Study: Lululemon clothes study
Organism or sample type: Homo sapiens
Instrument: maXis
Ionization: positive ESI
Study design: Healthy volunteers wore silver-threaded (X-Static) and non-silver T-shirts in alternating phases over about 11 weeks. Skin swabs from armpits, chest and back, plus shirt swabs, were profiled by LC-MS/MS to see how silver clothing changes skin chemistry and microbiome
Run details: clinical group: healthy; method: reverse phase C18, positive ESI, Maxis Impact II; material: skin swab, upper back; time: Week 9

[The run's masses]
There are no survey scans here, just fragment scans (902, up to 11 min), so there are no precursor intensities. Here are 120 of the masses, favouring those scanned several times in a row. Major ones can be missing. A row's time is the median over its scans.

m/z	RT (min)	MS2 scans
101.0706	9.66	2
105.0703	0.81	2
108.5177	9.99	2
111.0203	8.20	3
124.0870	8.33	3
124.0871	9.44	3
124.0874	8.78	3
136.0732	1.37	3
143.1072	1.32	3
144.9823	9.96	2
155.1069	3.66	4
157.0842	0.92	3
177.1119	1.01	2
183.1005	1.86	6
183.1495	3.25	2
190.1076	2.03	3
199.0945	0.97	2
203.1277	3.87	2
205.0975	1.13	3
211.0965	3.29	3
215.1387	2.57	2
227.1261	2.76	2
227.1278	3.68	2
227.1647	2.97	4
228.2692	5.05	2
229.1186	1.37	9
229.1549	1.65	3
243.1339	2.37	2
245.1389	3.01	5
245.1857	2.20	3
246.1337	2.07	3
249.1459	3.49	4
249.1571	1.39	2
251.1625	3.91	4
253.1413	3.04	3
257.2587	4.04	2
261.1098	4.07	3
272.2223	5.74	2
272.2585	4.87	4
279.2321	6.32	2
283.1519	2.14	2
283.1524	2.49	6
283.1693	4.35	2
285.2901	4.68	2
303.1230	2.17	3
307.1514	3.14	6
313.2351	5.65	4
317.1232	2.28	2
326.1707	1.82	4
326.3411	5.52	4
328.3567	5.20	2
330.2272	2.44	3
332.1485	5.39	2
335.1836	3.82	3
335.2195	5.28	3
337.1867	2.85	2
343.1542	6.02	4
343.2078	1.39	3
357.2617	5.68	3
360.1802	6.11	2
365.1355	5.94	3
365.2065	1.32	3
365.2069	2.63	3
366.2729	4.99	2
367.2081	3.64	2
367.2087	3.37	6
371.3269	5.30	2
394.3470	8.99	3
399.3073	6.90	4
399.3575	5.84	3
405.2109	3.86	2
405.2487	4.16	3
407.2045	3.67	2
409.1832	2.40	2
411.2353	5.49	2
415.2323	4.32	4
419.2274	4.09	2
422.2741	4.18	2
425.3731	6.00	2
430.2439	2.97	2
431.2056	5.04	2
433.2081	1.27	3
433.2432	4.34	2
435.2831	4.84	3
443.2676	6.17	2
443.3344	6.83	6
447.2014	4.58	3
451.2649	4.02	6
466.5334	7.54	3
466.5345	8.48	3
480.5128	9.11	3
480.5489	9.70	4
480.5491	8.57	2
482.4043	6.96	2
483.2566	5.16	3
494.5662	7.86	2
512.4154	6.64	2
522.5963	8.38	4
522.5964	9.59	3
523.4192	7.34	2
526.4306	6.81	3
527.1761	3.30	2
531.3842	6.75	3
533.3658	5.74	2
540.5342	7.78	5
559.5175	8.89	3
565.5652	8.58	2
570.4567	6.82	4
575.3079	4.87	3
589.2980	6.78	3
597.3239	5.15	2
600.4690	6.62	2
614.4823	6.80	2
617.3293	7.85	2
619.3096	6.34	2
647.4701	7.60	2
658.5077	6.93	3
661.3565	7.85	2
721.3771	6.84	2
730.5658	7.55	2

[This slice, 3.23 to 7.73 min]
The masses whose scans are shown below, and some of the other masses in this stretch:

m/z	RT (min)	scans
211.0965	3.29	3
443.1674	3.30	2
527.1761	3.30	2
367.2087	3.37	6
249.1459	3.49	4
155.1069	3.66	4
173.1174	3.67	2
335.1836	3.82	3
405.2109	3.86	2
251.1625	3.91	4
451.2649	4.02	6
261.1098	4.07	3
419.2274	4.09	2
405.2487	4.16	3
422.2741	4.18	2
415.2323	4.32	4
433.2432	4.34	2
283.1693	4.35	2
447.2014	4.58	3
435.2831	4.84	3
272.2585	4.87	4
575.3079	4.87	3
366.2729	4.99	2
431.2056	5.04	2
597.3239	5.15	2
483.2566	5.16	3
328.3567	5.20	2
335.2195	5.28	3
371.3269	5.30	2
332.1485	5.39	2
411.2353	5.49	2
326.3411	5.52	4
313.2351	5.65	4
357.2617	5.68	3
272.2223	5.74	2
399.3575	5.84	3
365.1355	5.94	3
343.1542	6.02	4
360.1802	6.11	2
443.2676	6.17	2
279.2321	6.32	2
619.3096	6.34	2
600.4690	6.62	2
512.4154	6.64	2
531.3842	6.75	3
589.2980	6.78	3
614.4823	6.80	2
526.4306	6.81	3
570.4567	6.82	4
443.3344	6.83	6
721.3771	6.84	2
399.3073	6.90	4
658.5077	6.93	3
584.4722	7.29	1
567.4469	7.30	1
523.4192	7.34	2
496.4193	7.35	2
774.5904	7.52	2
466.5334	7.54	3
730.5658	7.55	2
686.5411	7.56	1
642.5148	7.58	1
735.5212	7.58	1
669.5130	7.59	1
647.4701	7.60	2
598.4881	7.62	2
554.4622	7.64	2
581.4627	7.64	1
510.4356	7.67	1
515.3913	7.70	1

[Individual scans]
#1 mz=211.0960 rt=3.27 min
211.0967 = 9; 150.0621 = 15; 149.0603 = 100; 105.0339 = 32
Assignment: [M+H]+ of C11H14O4, probably 2-(2-Hydroxyethoxy)ethyl benzoate, O=C(OCCOCCO)c1ccccc1. This scan alone may not settle the call.
Candidates for C11H14O4 [M+H]+, with the chance of each: 2-(2-Hydroxyethoxy)ethyl benzoate, O=C(OCCOCCO)c1ccccc1 0.76; other 0.24
Peaks: 211.0967 precursor; 149.0603 C9H9O2+; 105.0339 C7H5O+ benzoyl

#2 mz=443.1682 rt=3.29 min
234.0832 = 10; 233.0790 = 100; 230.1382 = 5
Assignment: Elutes with scan 1, and the two masses fit one molecule, C11H14O4, as [M+H]+ there and [2M+Na]+ here. That would make the ion C22H28NaO8+.

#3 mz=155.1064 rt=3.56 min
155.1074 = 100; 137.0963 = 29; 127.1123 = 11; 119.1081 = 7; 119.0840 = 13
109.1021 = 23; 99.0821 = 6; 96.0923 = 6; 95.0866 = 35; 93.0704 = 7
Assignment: Composition C9H15O2+; not identified further.
Peaks: 155.1074 precursor; 137.0963 C9H13O+; 127.1123 C8H15O+; 119.0840 C9H11+; 109.1021 C8H13+; 99.0821 C6H11O+; 95.0866 C7H11+; 93.0704 C7H9+

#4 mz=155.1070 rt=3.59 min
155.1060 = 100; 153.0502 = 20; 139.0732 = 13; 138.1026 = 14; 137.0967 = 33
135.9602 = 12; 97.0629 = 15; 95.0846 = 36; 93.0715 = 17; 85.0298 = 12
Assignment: Composition C9H15O2+; not identified further.
Candidates for C9H14O2 [M+H]+, with the chance of each: Octahydrocoumarin, trans-(-)-, O=C1CCC2CCCCC2O1 0.16; 2-(4-methylcyclohex-2-en-1-yl)acetic acid, CC1C=CC(CC(=O)O)CC1 0.05; other 0.79
Peaks: 155.1060 precursor; 137.0967 C9H13O+; 97.0629 C6H9O+; 95.0846 C7H11+; 93.0715 C7H9+; 85.0298 C4H5O2+

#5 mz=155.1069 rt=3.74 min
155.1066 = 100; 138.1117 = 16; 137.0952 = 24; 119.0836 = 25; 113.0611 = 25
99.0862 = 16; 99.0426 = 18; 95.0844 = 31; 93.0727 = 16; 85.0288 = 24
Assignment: Composition C9H15O2+; not identified further.
Candidates for C9H14O2 [M+H]+, with the chance of each: 4-methyl-4-prop-2-enyloxan-2-one, C=CCC1(C)CCOC(=O)C1 0.09; 5-pentyl-3H-furan-2-one, CCCCCC1=CCC(=O)O1 0.09; Octahydrocoumarin, trans-(-)-, O=C1CCC2CCCCC2O1 0.08; other 0.74
Peaks: 155.1066 precursor; 137.0952 C9H13O+; 113.0611 C6H9O2+; 99.0426 C5H7O2+; 95.0844 C7H11+; 85.0288 C4H5O2+

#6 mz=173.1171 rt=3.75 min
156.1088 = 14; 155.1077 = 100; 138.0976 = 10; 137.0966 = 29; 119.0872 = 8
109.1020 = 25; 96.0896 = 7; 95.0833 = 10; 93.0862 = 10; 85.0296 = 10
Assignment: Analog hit: delta-Decalactone | CCCCCC1CCCC(=O)O1 | [M+H]+ | delta +1.9793 | +O -CH2. So [M+H]+ of C9H16O3. The link is tentative.
Peaks: 155.1077 C9H15O2+; 137.0966 C9H13O+; 109.1020 C8H13+

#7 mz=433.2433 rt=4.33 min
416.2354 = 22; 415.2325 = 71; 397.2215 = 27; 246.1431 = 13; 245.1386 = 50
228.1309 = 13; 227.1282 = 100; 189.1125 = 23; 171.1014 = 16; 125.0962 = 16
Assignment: Tentative composition C21H37O9+.
Peaks: 415.2325 C21H35O8+; 397.2215 C21H33O7+; 245.1386 C12H21O5+; 227.1282 C12H19O4+; 189.1125 C9H17O4+; 171.1014 C9H15O3+; 125.0962 C8H13O+

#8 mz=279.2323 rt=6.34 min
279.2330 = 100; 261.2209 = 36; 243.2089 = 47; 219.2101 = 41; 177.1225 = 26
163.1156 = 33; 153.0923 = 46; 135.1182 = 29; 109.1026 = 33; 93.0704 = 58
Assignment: Composition C18H31O2+; not identified further.
Peaks: 279.2330 precursor; 261.2209 C18H29O+; 243.2089 C18H27+; 219.2101 C16H27+; 153.0923 C9H13O2+; 135.1182 C10H15+; 109.1026 C8H13+; 93.0704 C7H9+

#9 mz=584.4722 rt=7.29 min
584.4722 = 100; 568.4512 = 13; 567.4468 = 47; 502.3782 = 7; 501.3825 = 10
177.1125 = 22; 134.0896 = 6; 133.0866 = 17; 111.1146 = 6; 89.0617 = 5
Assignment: Likely CCCCCCCCCCCCCCOCCOCCOCCOCCOCCOCCOCCOCCO or a close isomer (C30H62O9, [M+NH4]+).
Peaks: 584.4722 precursor; 567.4468 C30H63O9+; 177.1125 C8H17O4+; 133.0866 C6H13O3+; 89.0617 C4H9O2+

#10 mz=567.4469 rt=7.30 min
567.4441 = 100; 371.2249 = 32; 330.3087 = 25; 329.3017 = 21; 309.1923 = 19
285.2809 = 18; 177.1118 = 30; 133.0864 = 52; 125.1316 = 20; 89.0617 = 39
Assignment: Comes out with scan 9, and the two masses fit one molecule, C30H62O9, as [M+NH4]+ there and [M+H]+ here. The ion is then C30H63O9+.

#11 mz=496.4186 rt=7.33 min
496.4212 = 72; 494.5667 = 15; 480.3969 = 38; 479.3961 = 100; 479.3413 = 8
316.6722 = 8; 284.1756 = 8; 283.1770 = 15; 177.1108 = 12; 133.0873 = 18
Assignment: Ion C26H58NO7+, likely [M+NH4]+ of C26H54O7; structure open. This scan alone may not settle the call.
Candidates for C26H54O7 [M+NH4]+, with the chance of each: 3,6,9,12,15,18-Hexaoxadotriacontan-1-ol, CCCCCCCCCCCCCCOCCOCCOCCOCCOCCOCCO 0.30; other 0.70
Peaks: 496.4212 precursor; 479.3961 C26H55O7+; 283.1770 C12H27O7+

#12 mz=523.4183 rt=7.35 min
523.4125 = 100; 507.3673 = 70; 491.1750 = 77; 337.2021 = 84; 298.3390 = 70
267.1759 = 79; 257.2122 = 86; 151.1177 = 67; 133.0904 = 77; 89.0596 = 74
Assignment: Composition C28H59O8+; not identified further. This scan alone may not settle the call. Some main peaks are unassigned, so the spectrum may be mixed.

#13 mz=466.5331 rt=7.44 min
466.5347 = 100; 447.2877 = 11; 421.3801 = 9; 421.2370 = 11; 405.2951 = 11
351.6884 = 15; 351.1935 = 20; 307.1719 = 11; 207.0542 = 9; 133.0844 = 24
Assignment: No confident formula. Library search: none.

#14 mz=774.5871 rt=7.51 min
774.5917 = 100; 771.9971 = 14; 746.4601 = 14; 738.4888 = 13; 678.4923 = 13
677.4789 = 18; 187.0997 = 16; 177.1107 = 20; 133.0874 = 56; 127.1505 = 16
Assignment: Tentative composition C39H84NO13+. This scan alone may not settle the call.

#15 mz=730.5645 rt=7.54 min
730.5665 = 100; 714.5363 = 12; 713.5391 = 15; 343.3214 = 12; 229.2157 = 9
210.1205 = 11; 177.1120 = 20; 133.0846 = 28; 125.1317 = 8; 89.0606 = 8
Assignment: Tentative composition C37H80NO12+. This scan alone may not settle the call.
Peaks: 730.5665 precursor; 714.5363 C36H76NO12+; 713.5391 C37H77O12+; 343.3214 C21H43O3+; 229.2157 C14H29O2+; 177.1120 C8H17O4+; 133.0846 C6H13O3+; 125.1317 C9H17+; 89.0606 C4H9O2+

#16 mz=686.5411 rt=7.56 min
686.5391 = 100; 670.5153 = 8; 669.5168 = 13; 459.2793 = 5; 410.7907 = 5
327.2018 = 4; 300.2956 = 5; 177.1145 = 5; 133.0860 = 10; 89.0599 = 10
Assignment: Tentative composition C35H76NO11+.
Peaks: 686.5391 precursor; 670.5153 C34H72NO11+; 669.5168 C35H73O11+; 459.2793 C20H43O11+; 327.2018 C14H31O8+; 133.0860 C6H13O3+; 89.0599 C4H9O2+

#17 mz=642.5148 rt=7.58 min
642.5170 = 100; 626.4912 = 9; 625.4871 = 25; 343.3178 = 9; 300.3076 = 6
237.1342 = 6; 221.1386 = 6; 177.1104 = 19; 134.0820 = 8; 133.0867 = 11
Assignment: Tentative composition C33H72NO10+.
Peaks: 642.5170 precursor; 625.4871 C33H69O10+; 343.3178 C21H43O3+; 237.1342 C10H21O6+; 221.1386 C10H21O5+; 177.1104 C8H17O4+; 133.0867 C6H13O3+

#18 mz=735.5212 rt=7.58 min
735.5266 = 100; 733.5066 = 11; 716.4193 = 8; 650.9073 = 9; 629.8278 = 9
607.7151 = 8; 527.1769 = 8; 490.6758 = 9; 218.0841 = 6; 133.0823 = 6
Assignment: Tentative composition C37H76NaO12+. This ion alone may not settle the call.

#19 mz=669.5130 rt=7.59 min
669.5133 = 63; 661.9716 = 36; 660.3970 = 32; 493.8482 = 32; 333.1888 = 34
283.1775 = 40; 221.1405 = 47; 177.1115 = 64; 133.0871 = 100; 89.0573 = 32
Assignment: Tentative composition C35H73O11+. Some main peaks are unassigned, so the spectrum may be mixed.

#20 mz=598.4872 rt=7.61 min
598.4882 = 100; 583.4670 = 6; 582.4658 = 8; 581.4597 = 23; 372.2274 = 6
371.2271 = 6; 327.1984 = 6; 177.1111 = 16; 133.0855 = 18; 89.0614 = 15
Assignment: Tentative composition C31H68NO9+.

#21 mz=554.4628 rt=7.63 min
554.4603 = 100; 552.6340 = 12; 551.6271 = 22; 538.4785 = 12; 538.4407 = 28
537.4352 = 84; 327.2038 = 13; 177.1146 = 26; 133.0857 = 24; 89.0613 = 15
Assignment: Composition C29H64NO8+; not identified further. This ion alone may not settle the call.
Peaks: 554.4603 precursor; 537.4352 C29H61O8+; 327.2038 C14H31O8+

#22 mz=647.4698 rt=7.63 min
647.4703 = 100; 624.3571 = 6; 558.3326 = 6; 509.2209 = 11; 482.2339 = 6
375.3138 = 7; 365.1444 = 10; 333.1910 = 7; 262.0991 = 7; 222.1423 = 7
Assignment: Tentative composition C33H68NaO10+. This ion alone may not settle the call.

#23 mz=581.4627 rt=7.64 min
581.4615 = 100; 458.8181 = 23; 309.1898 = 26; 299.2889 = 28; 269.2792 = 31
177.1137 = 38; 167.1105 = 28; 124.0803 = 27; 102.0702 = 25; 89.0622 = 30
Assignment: Composition C31H65O9+; not identified further. This scan alone may not settle the call. Some main peaks are unassigned, so the spectrum may be mixed.

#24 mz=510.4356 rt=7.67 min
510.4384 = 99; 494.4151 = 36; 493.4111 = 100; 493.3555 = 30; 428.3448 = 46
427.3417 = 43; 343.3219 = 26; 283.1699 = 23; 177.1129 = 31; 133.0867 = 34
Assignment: Composition C27H60NO7+; not identified further. This scan alone may not settle the call.

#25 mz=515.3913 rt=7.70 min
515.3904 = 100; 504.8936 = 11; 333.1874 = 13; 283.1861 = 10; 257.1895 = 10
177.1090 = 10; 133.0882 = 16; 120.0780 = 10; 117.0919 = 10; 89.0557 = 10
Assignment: Composition C27H56NaO7+; not identified further. This ion alone may not settle the call.

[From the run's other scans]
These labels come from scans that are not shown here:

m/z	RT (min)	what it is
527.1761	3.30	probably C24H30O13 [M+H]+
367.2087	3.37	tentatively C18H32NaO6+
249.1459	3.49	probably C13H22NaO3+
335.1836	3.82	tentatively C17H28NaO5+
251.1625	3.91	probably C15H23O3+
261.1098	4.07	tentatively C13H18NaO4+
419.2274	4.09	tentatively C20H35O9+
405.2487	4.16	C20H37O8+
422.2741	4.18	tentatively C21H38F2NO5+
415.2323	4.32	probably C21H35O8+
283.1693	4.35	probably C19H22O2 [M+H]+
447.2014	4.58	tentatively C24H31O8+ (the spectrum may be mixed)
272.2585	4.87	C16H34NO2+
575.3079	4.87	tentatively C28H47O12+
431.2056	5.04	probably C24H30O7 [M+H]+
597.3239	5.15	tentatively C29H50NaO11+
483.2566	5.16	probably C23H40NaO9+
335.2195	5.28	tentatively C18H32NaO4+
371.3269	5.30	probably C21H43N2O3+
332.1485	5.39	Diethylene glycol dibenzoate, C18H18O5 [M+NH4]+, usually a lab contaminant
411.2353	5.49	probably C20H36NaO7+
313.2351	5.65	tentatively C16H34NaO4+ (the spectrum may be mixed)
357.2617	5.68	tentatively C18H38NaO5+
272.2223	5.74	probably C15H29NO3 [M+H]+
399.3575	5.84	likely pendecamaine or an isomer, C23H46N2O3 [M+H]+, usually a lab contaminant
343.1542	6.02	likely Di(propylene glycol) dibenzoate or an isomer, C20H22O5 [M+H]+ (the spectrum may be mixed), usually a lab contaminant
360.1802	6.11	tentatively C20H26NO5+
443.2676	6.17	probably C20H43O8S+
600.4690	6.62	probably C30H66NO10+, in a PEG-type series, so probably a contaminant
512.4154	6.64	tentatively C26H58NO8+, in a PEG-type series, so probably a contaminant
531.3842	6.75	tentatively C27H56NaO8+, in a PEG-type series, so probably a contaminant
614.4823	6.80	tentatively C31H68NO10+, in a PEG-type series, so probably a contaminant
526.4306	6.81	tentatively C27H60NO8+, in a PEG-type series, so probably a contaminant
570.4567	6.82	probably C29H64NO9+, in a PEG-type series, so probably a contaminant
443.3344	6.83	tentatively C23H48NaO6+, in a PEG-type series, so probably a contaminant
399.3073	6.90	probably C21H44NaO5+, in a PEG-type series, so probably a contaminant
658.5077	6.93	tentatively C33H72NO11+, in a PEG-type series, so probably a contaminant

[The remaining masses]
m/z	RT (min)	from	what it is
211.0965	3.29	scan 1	likely 2-(2-Hydroxyethoxy)ethyl benzoate, C11H14O4 [M+H]+, usually a lab contaminant
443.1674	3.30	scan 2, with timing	probably [2M+Na]+ of the molecule that gives 211.0965 (likely 2-(2-Hydroxyethoxy)ethyl benzoate), usually a lab contaminant
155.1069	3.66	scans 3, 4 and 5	C9H15O2+
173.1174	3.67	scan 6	probably C9H16O3 [M+H]+
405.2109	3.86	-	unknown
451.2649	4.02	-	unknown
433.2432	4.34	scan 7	tentatively C21H37O9+
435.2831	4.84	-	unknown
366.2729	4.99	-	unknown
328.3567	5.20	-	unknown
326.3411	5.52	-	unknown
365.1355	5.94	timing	probably [M+Na]+ of the molecule that gives 343.1542 (likely Di(propylene glycol) dibenzoate or an isomer), usually a lab contaminant
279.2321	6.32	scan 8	C18H31O2+
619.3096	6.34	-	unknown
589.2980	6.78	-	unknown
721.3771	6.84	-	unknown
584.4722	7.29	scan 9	likely CCCCCCCCCCCCCCOCCOCCOCCOCCOCCOCCOCCOCCO or an isomer, C30H62O9 [M+NH4]+, usually a lab contaminant
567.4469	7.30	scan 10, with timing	probably [M+H]+ of the molecule that gives 584.4722 (likely CCCCCCCCCCCCCCOCCOCCOCCOCCOCCOCCOCCOCCO or an isomer), usually a lab contaminant
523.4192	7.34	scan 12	probably C28H59O8+ (the spectrum may be mixed)
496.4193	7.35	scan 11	probably C26H54O7 [M+NH4]+
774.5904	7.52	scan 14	tentatively C39H84NO13+, in a PEG-type series, so probably a contaminant
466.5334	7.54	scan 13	unknown
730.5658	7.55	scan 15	tentatively C37H80NO12+, in a PEG-type series, so probably a contaminant
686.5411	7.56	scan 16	tentatively C35H76NO11+, in a PEG-type series, so probably a contaminant
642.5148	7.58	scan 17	tentatively C33H72NO10+, in a PEG-type series, so probably a contaminant
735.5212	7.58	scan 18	tentatively C37H76NaO12+
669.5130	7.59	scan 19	tentatively C35H73O11+ (the spectrum may be mixed)
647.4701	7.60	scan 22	tentatively C33H68NaO10+
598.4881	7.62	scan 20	tentatively C31H68NO9+, in a PEG-type series, so probably a contaminant
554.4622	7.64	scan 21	probably C29H64NO8+, in a PEG-type series, so probably a contaminant
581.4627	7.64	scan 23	probably C31H65O9+ (the spectrum may be mixed)
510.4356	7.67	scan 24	probably C27H60NO7+, in a PEG-type series, so probably a contaminant
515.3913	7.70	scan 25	probably C27H56NaO7+

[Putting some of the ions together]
- At 3.29 min, 2 masses probably come from one molecule, likely 2-(2-Hydroxyethoxy)ethyl benzoate (C11H14O4), usually a lab contaminant: 211.0965 [M+H]+ and 443.1674 [2M+Na]+.
- At 6.02 min, 2 masses probably come from one molecule, likely Di(propylene glycol) dibenzoate or an isomer (C20H22O5), usually a lab contaminant: 343.1542 [M+H]+ and 365.1355 [M+Na]+.
- At 7.29 min, 2 masses probably come from one molecule, likely CCCCCCCCCCCCCCOCCOCCOCCOCCOCCOCCOCCOCCO or an isomer (C30H62O9), usually a lab contaminant: 584.4722 [M+NH4]+ and 567.4469 [M+H]+.